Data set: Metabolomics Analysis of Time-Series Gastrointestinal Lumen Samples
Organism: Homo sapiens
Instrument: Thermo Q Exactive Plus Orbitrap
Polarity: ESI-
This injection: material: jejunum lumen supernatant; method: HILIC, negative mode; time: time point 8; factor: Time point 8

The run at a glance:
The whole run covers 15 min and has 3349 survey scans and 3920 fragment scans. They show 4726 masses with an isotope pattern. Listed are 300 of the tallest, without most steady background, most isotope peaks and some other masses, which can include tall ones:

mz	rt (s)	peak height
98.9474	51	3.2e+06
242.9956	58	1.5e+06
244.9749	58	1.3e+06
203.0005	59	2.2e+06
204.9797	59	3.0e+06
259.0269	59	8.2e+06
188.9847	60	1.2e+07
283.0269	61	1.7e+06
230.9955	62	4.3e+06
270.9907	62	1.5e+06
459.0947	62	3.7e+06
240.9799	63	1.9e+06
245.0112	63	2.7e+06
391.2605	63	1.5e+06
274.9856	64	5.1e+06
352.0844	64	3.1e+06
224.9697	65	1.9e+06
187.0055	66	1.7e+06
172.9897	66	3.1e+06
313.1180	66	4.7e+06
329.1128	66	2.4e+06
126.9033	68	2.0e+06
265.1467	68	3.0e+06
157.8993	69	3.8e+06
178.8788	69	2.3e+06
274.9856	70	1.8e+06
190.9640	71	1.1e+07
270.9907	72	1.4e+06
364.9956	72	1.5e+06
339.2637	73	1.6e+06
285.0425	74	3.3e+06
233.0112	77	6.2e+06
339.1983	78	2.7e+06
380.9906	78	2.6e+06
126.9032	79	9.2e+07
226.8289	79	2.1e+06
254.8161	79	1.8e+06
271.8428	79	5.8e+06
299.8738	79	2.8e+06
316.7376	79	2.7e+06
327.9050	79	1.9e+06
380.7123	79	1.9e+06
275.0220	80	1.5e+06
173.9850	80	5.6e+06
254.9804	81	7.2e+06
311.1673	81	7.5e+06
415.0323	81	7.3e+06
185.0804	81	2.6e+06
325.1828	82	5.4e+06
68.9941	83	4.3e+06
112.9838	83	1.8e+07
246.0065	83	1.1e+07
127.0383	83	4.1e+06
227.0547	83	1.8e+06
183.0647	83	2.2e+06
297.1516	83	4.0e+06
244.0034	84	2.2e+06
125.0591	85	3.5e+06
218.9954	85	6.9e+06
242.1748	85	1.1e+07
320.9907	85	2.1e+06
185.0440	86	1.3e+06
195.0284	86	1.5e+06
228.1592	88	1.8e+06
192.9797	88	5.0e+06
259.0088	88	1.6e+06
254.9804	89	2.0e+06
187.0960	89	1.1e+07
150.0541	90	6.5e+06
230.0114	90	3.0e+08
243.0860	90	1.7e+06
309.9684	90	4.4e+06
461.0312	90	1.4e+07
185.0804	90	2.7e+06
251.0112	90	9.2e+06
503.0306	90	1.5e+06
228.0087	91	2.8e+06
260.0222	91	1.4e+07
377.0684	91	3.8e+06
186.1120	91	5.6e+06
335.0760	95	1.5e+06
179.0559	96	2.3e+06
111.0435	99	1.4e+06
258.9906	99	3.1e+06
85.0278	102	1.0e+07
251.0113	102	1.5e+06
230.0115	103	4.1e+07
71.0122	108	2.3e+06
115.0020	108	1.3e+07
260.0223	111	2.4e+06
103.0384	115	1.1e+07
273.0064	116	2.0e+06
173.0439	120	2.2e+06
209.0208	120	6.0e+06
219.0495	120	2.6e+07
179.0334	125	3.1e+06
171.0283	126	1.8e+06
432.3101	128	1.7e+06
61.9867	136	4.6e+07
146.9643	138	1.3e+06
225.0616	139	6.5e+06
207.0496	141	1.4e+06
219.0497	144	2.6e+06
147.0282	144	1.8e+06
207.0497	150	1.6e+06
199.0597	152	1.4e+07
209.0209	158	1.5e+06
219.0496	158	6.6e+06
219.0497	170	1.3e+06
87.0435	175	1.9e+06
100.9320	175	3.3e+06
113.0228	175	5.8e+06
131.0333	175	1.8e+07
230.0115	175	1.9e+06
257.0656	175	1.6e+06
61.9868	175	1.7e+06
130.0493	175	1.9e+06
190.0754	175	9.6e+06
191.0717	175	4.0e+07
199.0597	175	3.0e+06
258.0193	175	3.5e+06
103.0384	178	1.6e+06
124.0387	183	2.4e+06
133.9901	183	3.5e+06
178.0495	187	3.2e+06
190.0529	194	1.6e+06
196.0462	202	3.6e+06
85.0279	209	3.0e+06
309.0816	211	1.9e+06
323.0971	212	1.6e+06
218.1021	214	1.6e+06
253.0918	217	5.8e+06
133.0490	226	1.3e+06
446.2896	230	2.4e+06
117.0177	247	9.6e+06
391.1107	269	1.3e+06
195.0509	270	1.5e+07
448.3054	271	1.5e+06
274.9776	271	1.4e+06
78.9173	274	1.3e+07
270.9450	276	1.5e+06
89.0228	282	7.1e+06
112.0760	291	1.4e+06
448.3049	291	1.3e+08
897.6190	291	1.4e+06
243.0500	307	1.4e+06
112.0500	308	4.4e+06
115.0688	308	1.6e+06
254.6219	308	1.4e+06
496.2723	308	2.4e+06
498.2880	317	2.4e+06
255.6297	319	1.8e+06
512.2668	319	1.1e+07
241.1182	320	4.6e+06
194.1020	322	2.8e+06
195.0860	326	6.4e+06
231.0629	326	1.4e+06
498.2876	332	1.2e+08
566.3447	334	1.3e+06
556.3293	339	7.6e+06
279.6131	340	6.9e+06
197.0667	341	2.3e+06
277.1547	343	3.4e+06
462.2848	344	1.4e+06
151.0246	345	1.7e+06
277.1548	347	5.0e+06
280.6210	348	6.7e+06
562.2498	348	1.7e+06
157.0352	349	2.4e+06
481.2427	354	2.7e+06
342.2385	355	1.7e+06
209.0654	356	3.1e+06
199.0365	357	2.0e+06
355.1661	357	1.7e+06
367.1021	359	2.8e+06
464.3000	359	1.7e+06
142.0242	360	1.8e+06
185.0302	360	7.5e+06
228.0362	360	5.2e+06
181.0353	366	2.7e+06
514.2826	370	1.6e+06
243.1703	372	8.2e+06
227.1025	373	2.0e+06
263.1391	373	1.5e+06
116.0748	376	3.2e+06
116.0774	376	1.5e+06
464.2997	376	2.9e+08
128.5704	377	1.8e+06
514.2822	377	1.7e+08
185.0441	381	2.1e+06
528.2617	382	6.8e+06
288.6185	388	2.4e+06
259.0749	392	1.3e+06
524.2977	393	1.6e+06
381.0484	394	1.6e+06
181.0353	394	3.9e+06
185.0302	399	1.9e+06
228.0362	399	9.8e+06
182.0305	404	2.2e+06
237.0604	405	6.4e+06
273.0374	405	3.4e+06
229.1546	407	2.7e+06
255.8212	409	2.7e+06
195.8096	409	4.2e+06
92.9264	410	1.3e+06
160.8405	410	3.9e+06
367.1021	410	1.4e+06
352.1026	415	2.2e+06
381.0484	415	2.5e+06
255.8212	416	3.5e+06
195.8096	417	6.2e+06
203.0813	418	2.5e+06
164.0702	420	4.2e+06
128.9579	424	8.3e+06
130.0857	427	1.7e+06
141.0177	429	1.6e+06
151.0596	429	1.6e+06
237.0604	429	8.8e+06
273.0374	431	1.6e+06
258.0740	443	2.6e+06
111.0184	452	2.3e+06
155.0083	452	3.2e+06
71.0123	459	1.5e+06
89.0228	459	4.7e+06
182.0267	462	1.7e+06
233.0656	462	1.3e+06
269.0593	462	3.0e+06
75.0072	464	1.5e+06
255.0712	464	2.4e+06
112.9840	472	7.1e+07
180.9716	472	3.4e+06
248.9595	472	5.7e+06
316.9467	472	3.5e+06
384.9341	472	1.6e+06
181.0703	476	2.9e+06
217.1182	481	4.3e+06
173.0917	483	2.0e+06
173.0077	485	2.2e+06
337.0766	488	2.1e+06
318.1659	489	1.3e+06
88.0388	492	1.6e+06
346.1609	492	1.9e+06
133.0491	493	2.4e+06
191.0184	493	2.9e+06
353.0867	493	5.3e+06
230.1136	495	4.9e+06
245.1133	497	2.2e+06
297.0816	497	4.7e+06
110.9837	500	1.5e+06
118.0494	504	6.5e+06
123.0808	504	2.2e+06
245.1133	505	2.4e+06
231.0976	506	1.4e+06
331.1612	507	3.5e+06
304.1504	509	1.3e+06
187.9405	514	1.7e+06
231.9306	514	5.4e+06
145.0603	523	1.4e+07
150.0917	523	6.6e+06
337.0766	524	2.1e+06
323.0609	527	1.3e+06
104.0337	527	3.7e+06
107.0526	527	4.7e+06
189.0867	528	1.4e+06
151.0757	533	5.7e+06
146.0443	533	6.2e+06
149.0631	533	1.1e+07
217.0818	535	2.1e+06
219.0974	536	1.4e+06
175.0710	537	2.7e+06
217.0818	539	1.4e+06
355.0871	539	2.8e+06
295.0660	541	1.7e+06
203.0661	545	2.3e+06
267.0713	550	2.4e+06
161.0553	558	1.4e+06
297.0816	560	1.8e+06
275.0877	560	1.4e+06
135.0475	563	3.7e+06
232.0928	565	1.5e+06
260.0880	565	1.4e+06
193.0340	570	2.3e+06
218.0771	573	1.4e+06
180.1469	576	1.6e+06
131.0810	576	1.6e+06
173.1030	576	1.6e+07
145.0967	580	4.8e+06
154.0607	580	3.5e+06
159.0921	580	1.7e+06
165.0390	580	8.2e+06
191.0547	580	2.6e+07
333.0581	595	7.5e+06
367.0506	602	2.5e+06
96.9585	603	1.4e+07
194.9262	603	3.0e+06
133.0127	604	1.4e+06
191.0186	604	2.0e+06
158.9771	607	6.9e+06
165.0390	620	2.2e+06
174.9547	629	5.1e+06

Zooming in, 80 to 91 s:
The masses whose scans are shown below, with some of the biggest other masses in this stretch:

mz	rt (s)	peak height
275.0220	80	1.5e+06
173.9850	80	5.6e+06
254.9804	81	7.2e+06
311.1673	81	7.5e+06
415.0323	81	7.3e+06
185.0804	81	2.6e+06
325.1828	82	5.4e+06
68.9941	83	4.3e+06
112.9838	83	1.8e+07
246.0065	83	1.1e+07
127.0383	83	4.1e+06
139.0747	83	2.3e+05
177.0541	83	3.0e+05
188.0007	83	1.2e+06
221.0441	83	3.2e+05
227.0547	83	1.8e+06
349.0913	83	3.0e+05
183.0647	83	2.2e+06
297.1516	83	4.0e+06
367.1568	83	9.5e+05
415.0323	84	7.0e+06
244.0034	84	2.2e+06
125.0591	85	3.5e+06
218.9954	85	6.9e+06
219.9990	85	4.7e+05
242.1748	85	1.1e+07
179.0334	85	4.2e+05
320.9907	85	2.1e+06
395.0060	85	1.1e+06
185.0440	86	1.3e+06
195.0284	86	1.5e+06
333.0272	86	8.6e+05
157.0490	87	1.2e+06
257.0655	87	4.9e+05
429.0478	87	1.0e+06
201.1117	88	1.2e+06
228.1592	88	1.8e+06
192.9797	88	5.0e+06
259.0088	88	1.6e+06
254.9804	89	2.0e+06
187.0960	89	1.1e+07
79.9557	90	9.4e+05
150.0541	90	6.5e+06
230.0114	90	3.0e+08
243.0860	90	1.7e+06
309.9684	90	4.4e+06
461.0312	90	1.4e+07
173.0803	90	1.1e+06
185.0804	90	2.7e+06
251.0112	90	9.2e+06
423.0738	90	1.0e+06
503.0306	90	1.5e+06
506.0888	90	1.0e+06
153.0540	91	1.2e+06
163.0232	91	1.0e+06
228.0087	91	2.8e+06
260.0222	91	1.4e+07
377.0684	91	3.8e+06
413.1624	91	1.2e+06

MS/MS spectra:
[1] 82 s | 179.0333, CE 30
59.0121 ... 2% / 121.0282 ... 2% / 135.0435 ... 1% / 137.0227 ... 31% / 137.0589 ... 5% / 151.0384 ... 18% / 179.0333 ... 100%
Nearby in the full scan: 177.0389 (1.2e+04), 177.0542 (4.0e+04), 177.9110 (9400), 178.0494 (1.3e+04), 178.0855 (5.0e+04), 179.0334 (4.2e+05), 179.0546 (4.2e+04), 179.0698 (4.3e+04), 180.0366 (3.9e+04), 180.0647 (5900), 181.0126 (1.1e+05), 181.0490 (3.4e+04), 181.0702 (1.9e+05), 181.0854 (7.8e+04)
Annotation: Ion C9H7O4-, likely [M-H]- of C9H8O4; structure open. (p = 0.99).
Peaks:
m/z 59.0121 C2H3O2-
m/z 121.0282 C7H5O2- (loss of C2H2O2)
m/z 135.0435 C8H7O2- (loss of CO2)
m/z 137.0227 C7H5O3- (loss of C2H2O)
m/z 151.0384 C8H7O3- (loss of CO)
m/z 179.0333 C9H7O4- (precursor)

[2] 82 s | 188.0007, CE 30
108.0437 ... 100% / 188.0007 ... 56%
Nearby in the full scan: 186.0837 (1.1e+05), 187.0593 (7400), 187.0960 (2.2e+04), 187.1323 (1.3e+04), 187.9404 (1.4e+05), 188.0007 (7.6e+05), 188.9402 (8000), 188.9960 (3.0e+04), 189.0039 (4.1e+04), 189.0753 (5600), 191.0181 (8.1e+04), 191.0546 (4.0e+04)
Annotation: Ion C6H6NO4S-, likely [M-H]- of C6H7NO4S; structure open. (p = 1.00).
Structure candidates for C6H7NO4S [M-H]-, most likely first:
(3-aminophenyl) hydrogen sulfate, Nc1cccc(OS(=O)(=O)O)c1 0.06
Cc1ccc(OS(=O)(=O)O)cn1 (in silico) 0.04
4-aminophenyl hydrogen sulfate, Nc1ccc(OS(=O)(=O)O)cc1 0.04
other 0.86
Peaks:
m/z 108.0437 C6H6NO- (loss of SO3)
m/z 188.0007 C6H6NO4S- (precursor)

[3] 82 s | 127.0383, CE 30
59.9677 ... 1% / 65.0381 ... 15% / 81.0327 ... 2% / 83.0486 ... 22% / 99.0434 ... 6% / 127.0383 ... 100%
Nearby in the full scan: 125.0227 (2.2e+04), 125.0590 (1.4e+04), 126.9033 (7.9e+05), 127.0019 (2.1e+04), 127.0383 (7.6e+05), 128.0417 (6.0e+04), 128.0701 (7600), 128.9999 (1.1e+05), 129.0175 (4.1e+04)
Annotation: The ion is C6H7O3-. (p = 1.00).
Peaks:
m/z 65.0381 C5H5- (loss of CH2O3)
m/z 81.0327 C5H5O- (loss of CH2O2)
m/z 83.0486 C5H7O- (loss of CO2)
m/z 99.0434 C5H7O2- (loss of CO)
m/z 127.0383 C6H7O3- (precursor)

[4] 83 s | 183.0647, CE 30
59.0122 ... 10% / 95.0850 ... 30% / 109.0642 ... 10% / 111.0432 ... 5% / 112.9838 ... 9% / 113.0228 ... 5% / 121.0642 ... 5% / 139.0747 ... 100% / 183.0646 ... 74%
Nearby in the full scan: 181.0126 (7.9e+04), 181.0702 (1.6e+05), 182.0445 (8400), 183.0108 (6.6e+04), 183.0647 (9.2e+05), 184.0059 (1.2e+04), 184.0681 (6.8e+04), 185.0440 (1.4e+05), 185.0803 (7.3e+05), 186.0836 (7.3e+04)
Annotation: The ion is C9H11O4-. (p = 1.00).
Peaks:
m/z 59.0122 C2H3O2-
m/z 95.0850 C7H11- (loss of C2O4)
m/z 109.0642 C7H9O- (loss of C2H2O3)
m/z 111.0432 C6H7O2- (loss of C3H4O2)
m/z 113.0228 C5H5O3- (loss of C4H6O)
m/z 121.0642 C8H9O- (loss of CH2O3)
m/z 139.0747 C8H11O2- (loss of CO2)
m/z 183.0646 C9H11O4- (precursor)

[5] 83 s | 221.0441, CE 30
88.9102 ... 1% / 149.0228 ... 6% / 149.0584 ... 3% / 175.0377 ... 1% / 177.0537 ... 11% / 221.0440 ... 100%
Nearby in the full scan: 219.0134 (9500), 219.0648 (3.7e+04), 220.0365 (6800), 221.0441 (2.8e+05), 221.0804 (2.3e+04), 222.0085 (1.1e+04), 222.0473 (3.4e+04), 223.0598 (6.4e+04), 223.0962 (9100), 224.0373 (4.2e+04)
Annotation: The ion is C11H9O5-. (p = 0.99).
Peaks:
m/z 149.0228 C8H5O3- (loss of C3H4O2)
m/z 149.0584 C9H9O2- (loss of C2O3)
m/z 175.0377 C10H7O3- (loss of CH2O2)
m/z 177.0537 C10H9O3- (loss of CO2)
m/z 221.0440 C11H9O5- (precursor)

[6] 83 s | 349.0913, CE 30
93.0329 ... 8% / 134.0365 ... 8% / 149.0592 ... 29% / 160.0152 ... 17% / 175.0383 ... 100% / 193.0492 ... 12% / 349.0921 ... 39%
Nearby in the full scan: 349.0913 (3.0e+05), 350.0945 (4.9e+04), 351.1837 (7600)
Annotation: The ion is C17H17O8-. (p = 1.00). Likely class: Cinnamic acids and derivatives.
Peaks:
m/z 93.0329 C6H5O-
m/z 149.0592 C9H9O2-
m/z 175.0383 C10H7O3-
m/z 193.0492 C10H9O4-
m/z 349.0921 C17H17O8- (precursor)

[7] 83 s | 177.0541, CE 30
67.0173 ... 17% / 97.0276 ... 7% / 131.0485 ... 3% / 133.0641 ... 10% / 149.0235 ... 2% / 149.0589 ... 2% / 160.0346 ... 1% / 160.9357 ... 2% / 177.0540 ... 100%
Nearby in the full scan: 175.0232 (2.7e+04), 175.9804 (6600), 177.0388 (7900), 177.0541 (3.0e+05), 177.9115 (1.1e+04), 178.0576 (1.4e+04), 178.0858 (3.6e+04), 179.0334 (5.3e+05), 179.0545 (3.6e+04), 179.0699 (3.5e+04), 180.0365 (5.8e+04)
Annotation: Elutes with scan 5, whose fragments include this mass, so it may be a piece broken off in the ion source. From this scan alone: The ion is C10H9O3-. May be an in-source fragment. (p = 0.91).
Peaks:
m/z 67.0173 C4H3O-
m/z 97.0276 C5H5O2- (loss of C5H4O)
m/z 131.0485 C9H7O- (loss of CH2O2)
m/z 133.0641 C9H9O- (loss of CO2)
m/z 149.0235 C8H5O3- (loss of C2H4)
m/z 149.0589 C9H9O2- (loss of CO)
m/z 177.0540 C10H9O3- (precursor)

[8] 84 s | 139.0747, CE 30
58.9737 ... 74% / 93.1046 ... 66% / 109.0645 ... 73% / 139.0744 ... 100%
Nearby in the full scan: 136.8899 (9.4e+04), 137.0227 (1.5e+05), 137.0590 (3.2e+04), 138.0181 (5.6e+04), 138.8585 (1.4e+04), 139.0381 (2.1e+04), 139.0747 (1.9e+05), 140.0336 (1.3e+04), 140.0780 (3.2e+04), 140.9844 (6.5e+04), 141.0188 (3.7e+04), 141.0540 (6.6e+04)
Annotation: Elutes with scan 4, which has this ion among its fragments, so it may be a piece broken off in the ion source. From this scan alone: Tentative composition C8H11O2-. May be an in-source fragment.

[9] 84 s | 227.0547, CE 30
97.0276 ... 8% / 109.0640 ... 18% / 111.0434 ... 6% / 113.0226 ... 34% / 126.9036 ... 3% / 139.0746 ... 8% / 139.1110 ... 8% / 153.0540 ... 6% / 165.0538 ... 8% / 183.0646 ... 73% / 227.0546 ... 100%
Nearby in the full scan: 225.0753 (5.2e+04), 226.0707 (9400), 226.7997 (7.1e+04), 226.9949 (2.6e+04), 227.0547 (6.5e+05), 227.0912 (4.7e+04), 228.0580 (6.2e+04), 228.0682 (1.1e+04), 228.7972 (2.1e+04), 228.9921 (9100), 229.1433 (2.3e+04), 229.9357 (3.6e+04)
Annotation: The ion is C10H11O6-. (p = 0.98).
Peaks:
m/z 97.0276 C5H5O2-
m/z 109.0640 C7H9O-
m/z 111.0434 C6H7O2-
m/z 113.0226 C5H5O3-
m/z 139.0746 C8H11O2- (loss of C2O4)
m/z 153.0540 C8H9O3- (loss of C2H2O3)
m/z 165.0538 C9H9O3- (loss of CH2O3)
m/z 183.0646 C9H11O4- (loss of CO2)
m/z 227.0546 C10H11O6- (precursor)

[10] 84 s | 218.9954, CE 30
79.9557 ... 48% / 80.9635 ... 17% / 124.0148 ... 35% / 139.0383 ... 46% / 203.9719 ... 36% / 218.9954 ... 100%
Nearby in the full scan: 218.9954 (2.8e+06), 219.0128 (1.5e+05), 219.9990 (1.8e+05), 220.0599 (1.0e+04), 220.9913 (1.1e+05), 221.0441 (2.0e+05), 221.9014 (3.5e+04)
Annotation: Ion C7H7O6S-, likely [M-H]- of C7H8O6S; structure open. (p = 1.00). Likely class: Organic sulfuric acids and derivatives.
Structure candidates for C7H8O6S [M-H]-, most likely first:
COc1cc(OS(=O)(=O)O)ccc1O (in silico) 0.13
(4-hydroxy-2-methoxyphenyl) hydrogen sulfate, COc1cc(O)ccc1OS(=O)(=O)O 0.09
2-methylpyrogallol sulfate, COc1c(O)cccc1OS(=O)(=O)O 0.06
other 0.72
Peaks:
m/z 80.9635 HO3S-
m/z 139.0383 C7H7O3- (loss of SO3)
m/z 218.9954 C7H7O6S- (precursor)

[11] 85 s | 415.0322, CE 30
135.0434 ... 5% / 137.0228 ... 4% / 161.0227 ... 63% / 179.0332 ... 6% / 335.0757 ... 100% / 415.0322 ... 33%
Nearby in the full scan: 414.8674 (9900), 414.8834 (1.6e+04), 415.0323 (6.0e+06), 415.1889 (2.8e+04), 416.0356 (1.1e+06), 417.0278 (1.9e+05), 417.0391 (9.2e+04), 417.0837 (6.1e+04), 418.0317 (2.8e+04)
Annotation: Tentative composition C16H15O11S-. (p = 0.58).
Structure candidates for C16H16O11S [M-H]-, most likely first:
O=C(C=Cc1ccc(O)c(O)c1)OC1CC(C(=O)O)=CC(O)C1OS(=O)(=O)O 0.27
other 0.73
Peaks:
m/z 135.0434 C8H7O2-
m/z 137.0228 C7H5O3-
m/z 161.0227 C9H5O3-
m/z 179.0332 C9H7O4-
m/z 335.0757 C16H15O8- (loss of SO3)
m/z 415.0322 C16H15O11S- (precursor)

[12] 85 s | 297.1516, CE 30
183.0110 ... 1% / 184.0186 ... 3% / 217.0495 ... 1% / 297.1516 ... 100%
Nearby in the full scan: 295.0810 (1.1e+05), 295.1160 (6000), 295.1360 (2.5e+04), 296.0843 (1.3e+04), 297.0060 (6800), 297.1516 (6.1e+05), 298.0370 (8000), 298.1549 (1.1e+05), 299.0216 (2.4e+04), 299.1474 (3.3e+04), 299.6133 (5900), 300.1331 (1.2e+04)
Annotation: Ion C16H25O3S-, likely [M-H]- of C16H26O3S; structure open. A better scan would help confirm this. (p = 0.92).
Structure candidates for C16H26O3S [M-H]-, most likely first:
4-decan-2-ylbenzenesulfonic acid, CCCCCCCCC(C)c1ccc(S(=O)(=O)O)cc1 0.21
4-decan-3-ylbenzenesulfonic acid, CCCCCCCC(CC)c1ccc(S(=O)(=O)O)cc1 0.05
C10-LAS, CCCCCCC(CCC)c1ccc(S(=O)(=O)O)cc1 0.04
4-decan-5-ylbenzenesulfonic acid, CCCCCC(CCCC)c1ccc(S(=O)(=O)O)cc1 0.04
other 0.66
Peaks:
m/z 183.0110 C8H7O3S-
m/z 297.1516 C16H25O3S- (precursor)

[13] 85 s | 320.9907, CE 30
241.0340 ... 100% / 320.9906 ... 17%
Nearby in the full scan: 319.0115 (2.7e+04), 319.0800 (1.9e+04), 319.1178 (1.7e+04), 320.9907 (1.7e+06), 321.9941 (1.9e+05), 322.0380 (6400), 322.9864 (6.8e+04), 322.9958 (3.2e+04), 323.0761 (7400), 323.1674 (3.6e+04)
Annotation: Ion C10H9O10S-, likely [M-H]- of C10H10O10S; structure open. (p = 0.99).
Peaks:
m/z 241.0340 C10H9O7- (loss of SO3)
m/z 320.9906 C10H9O10S- (precursor)

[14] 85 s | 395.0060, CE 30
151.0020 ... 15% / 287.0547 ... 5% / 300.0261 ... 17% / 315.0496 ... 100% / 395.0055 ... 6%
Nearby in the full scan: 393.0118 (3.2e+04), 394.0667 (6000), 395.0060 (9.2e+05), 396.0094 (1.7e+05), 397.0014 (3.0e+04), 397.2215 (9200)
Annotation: Ion C16H11O10S-, likely [M-H]- of C16H12O10S; structure open. (p = 0.99). Likely class: Flavonoids.
Structure candidates for C16H12O10S [M-H]-, most likely first:
Persicarin, COc1cc(-c2oc3cc(O)cc(O)c3c(=O)c2OS(=O)(=O)O)ccc1O 0.18
COc1cc(-c2oc3cc(O)cc(OS(=O)(=O)O)c3c(=O)c2O)ccc1O 0.07
Tamarixetin 3-O-sulfate, COc1ccc(-c2oc3cc(O)cc(O)c3c(=O)c2OS(=O)(=O)O)cc1O 0.03
other 0.72
Peaks:
m/z 287.0547 C15H11O6-
m/z 315.0496 C16H11O7- (loss of SO3)
m/z 395.0055 C16H11O10S- (precursor)

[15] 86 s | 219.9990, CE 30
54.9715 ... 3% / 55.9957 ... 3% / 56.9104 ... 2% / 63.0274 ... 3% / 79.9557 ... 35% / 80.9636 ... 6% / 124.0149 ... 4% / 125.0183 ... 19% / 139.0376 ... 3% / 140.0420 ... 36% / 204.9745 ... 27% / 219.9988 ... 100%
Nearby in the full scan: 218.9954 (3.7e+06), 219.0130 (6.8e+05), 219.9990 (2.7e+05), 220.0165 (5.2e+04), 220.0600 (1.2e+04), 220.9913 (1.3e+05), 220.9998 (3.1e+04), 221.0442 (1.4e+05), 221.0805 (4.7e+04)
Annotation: The ion is C7H7O6S-. The selected precursor is its M+1 isotope peak.

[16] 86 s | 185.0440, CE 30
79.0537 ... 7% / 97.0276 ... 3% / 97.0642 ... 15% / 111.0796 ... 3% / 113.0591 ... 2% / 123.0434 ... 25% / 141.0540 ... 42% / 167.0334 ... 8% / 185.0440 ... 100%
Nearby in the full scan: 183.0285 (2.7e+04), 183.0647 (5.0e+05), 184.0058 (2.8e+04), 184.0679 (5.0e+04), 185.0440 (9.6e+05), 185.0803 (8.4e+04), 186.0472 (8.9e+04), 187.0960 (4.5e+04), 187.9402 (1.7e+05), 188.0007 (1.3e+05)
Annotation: Ion C8H9O5-, likely [M-H]- of C8H10O5; structure open. (p = 0.99).
Structure candidates for C8H10O5 [M-H]-, most likely first:
Endothall, O=C(O)C1C2CCC(O2)C1C(=O)O 0.14
3-(2-hydroxy-4-methyl-5-oxo-2H-furan-3-yl)propanoic acid, CC1=C(CCC(=O)O)C(O)OC1=O 0.10
O=C(O)C1=CC(O)CC(C(=O)O)C1 (in silico) 0.04
other 0.72
Peaks:
m/z 79.0537 C6H7-
m/z 97.0276 C5H5O2- (loss of C3H4O3)
m/z 97.0642 C6H9O- (loss of C2O4)
m/z 113.0591 C6H9O2- (loss of C2O3)
m/z 123.0434 C7H7O2- (loss of CH2O3)
m/z 141.0540 C7H9O3- (loss of CO2)
m/z 167.0334 C8H7O4- (loss of H2O)
m/z 185.0440 C8H9O5- (precursor)

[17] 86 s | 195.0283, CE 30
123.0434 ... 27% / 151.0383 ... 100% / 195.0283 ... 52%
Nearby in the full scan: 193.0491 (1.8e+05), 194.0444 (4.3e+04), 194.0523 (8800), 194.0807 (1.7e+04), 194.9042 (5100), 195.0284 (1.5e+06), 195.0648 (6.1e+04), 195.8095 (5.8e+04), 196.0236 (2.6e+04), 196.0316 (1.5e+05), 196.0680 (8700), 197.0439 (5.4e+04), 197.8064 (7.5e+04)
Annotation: Ion C9H7O5-, likely [M-H]- of C9H8O5; structure open. (p = 0.91). Likely class: Benzene and substituted derivatives.
Peaks:
m/z 123.0434 C7H7O2- (loss of C2O3)
m/z 151.0383 C8H7O3- (loss of CO2)
m/z 195.0283 C9H7O5- (precursor)

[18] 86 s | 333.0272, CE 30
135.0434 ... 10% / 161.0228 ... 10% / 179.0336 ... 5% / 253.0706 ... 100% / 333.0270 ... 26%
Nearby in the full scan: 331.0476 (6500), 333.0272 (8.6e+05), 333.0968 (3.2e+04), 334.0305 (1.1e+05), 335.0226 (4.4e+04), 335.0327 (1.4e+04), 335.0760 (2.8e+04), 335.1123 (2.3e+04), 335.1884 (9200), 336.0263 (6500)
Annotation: Ion C12H13O9S-, likely [M-H]- of C12H14O9S; structure open. (p = 0.99).
Structure candidates for C12H14O9S [M-H]-, most likely first:
O=C(C=Cc1ccc(O)c(O)c1)OCC(CO)OS(=O)(=O)O (in silico) 0.07
O=C(C=Cc1ccc(O)c(O)c1)OCC(O)COS(=O)(=O)O (in silico) 0.05
other 0.88
Peaks:
m/z 135.0434 C8H7O2-
m/z 161.0228 C9H5O3-
m/z 179.0336 C9H7O4-
m/z 253.0706 C12H13O6- (loss of SO3)
m/z 333.0270 C12H13O9S- (precursor)

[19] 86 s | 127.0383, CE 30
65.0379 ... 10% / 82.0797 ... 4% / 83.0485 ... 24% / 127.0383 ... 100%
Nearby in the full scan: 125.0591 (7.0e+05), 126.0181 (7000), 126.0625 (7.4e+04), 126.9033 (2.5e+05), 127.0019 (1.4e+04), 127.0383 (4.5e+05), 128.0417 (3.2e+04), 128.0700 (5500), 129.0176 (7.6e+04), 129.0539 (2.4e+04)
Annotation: The ion is C6H7O3-. A better scan would help confirm this. (p = 0.94).
Peaks:
m/z 65.0379 C5H5- (loss of CH2O3)
m/z 83.0485 C5H7O- (loss of CO2)
m/z 127.0383 C6H7O3- (precursor)

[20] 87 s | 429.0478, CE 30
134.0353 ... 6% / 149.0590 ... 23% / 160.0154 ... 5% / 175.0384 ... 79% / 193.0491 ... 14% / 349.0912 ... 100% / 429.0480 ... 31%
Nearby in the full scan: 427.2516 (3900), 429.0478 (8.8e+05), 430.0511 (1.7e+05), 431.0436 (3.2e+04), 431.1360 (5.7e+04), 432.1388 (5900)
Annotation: Ion C17H17O11S-, likely [M-H]- of C17H18O11S; structure open. (p = 0.98). Likely class: Cinnamic acids and derivatives.
Structure candidates for C17H18O11S [M-H]-, most likely first:
COc1cc(C=CC(=O)OC2CC3(O)CC(OC3=O)C2O)ccc1OS(=O)(=O)O (in silico) 0.13
COc1cc(C=CC(=O)OC2C(O)CC3(O)CC2OC3=O)ccc1OS(=O)(=O)O (in silico) 0.04
COc1cc(C=CC(=O)OC2CC(C(=O)O)=CC(O)C2OS(=O)(=O)O)ccc1O (in silico) 0.03
other 0.80
Peaks:
m/z 149.0590 C9H9O2-
m/z 175.0384 C10H7O3-
m/z 193.0491 C10H9O4-
m/z 349.0912 C17H17O8- (loss of SO3)
m/z 429.0480 C17H17O11S- (precursor)

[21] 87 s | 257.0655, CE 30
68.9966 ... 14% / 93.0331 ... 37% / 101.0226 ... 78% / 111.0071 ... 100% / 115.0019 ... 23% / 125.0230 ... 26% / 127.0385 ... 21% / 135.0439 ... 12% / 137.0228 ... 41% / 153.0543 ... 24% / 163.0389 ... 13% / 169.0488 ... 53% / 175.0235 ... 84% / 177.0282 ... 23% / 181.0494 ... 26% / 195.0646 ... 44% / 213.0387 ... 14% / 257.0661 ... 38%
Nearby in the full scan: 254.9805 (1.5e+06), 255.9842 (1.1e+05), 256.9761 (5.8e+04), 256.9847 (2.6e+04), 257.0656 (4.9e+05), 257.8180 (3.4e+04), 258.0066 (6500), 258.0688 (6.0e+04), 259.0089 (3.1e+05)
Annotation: The ion is C11H13O7-. (p = 0.99).
Peaks:
m/z 68.9966 C3HO2-
m/z 93.0331 C6H5O-
m/z 101.0226 C4H5O3-
m/z 111.0071 C5H3O3-
m/z 115.0019 C4H3O4-
m/z 125.0230 C6H5O3-
m/z 127.0385 C6H7O3-
m/z 135.0439 C8H7O2-
m/z 137.0228 C7H5O3-
m/z 153.0543 C8H9O3-
m/z 163.0389 C9H7O3- (loss of C2H6O4)
m/z 169.0488 C8H9O4- (loss of C3H4O3)
m/z 175.0235 C6H7O6- (loss of C5H6O)
m/z 181.0494 C9H9O4- (loss of C2H4O3)
m/z 195.0646 C10H11O4- (loss of CH2O3)
m/z 213.0387 C9H9O6- (loss of C2H4O)
m/z 257.0661 C11H13O7- (precursor)

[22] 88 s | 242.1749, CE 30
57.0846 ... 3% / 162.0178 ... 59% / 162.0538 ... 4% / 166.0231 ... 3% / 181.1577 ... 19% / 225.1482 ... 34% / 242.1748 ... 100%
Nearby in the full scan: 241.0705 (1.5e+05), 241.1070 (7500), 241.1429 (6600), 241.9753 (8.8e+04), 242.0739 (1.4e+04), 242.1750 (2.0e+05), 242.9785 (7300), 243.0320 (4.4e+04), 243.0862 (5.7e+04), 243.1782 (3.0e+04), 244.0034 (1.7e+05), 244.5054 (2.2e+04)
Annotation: Ion C13H24NO3-, likely [M-H]- of C13H25NO3; structure open.

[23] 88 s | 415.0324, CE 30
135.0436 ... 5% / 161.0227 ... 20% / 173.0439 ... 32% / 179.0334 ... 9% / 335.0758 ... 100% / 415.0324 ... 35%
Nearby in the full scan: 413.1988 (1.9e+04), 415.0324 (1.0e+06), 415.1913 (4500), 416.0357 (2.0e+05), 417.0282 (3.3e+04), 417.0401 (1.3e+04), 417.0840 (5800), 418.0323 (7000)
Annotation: Tentative composition C16H15O11S-. (p = 0.58).
Structure candidates for C16H16O11S [M-H]-, most likely first:
O=C(C=Cc1ccc(O)c(O)c1)OC1CC(C(=O)O)=CC(O)C1OS(=O)(=O)O 0.27
other 0.73
Peaks:
m/z 135.0436 C8H7O2-
m/z 161.0227 C9H5O3-
m/z 173.0439 C7H9O5-
m/z 179.0334 C9H7O4-
m/z 335.0758 C16H15O8- (loss of SO3)
m/z 415.0324 C16H15O11S- (precursor)

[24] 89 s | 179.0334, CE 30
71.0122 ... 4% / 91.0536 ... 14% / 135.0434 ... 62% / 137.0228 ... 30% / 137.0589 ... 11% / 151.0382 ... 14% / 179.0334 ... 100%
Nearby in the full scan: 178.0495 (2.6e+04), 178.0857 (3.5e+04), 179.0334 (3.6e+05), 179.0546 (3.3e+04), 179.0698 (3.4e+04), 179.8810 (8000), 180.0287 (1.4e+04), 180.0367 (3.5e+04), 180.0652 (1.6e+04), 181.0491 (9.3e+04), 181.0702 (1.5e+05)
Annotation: The ion is C9H7O4-. (p = 0.91).
Peaks:
m/z 71.0122 C3H3O2-
m/z 91.0536 C7H7- (loss of C2O4)
m/z 135.0434 C8H7O2- (loss of CO2)
m/z 137.0228 C7H5O3- (loss of C2H2O)
m/z 151.0382 C8H7O3- (loss of CO)
m/z 179.0334 C9H7O4- (precursor)

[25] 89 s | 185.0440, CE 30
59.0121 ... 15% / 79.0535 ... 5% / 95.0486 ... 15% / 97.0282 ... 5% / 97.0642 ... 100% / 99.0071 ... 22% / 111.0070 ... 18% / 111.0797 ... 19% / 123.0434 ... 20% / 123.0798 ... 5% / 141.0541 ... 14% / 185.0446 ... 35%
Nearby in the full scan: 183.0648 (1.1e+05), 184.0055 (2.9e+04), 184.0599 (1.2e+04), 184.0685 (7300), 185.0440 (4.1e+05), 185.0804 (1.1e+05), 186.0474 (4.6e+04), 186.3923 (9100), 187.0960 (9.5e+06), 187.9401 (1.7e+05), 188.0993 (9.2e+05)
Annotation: The ion is C8H9O5-. (p = 0.91).
Peaks:
m/z 59.0121 C2H3O2-
m/z 79.0535 C6H7-
m/z 95.0486 C6H7O- (loss of C2H2O4)
m/z 97.0282 C5H5O2- (loss of C3H4O3)
m/z 97.0642 C6H9O- (loss of C2O4)
m/z 99.0071 C4H3O3- (loss of C4H6O2)
m/z 111.0070 C5H3O3- (loss of C3H6O2)
m/z 123.0434 C7H7O2- (loss of CH2O3)
m/z 141.0541 C7H9O3- (loss of CO2)
m/z 185.0446 C8H9O5- (precursor)

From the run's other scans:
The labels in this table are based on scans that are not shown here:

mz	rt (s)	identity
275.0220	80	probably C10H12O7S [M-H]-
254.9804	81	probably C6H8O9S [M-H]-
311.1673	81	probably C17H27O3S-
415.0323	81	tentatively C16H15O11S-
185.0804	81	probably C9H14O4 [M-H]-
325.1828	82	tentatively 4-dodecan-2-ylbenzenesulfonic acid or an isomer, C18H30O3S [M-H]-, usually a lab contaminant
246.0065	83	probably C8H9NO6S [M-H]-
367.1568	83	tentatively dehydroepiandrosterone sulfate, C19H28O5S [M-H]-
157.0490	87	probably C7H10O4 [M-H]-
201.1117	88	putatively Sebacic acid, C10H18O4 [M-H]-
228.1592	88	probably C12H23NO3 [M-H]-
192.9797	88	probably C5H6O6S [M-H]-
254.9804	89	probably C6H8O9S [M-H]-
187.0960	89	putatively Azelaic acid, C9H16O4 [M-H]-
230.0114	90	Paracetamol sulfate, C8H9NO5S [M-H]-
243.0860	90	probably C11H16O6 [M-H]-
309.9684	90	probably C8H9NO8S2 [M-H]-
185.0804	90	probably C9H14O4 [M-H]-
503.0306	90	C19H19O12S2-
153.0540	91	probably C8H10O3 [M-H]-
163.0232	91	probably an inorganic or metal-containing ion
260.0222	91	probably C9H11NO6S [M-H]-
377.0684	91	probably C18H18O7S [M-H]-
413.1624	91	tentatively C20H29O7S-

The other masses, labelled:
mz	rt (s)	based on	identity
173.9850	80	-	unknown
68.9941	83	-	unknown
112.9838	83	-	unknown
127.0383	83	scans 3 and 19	C6H7O3-
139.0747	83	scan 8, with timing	C8H11O2-, probably an in-source fragment of the molecule that gives 183.0647 (C9H11O4-)
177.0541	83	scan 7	probably C10H9O3-
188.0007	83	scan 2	probably C6H7NO4S [M-H]-
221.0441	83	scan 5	C11H9O5-
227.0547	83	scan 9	C10H11O6-
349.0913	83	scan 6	C17H17O8-
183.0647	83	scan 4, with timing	C9H11O4-, probably an in-source fragment of the molecule that gives 227.0547 (C10H11O6-)
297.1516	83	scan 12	probably C16H26O3S [M-H]-
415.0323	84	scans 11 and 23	tentatively C16H15O11S-
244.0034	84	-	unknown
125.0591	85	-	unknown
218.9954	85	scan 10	probably C7H8O6S [M-H]-
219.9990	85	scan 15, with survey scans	probably an isotope peak of 218.9954
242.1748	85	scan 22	probably C13H25NO3 [M-H]-
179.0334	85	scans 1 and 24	probably C9H8O4 [M-H]-
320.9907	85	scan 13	probably C10H10O10S [M-H]-
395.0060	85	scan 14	probably C16H12O10S [M-H]-
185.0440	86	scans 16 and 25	probably C8H10O5 [M-H]-
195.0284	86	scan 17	probably C9H8O5 [M-H]-
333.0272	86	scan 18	probably C12H14O9S [M-H]-
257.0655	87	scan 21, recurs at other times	C11H13O7- (perhaps background, or a peak's tail)
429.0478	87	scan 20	probably C17H18O11S [M-H]-
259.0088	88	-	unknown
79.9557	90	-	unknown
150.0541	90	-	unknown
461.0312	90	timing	probably [2M-H]- of the molecule that gives 230.0114 (Paracetamol sulfate)
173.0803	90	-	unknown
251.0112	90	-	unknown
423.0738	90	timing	probably [M+HCOO]- of the molecule that gives 377.0684 (C18H18O7S)
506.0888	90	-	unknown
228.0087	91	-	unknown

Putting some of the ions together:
- At 90 s, 2 masses probably come from one molecule, Paracetamol sulfate (C8H9NO5S): 230.0114 [M-H]- and 461.0312 [2M-H]-.
- At 91 s, 2 masses probably come from one molecule, C18H18O7S: 377.0684 [M-H]- and 423.0738 [M+HCOO]-.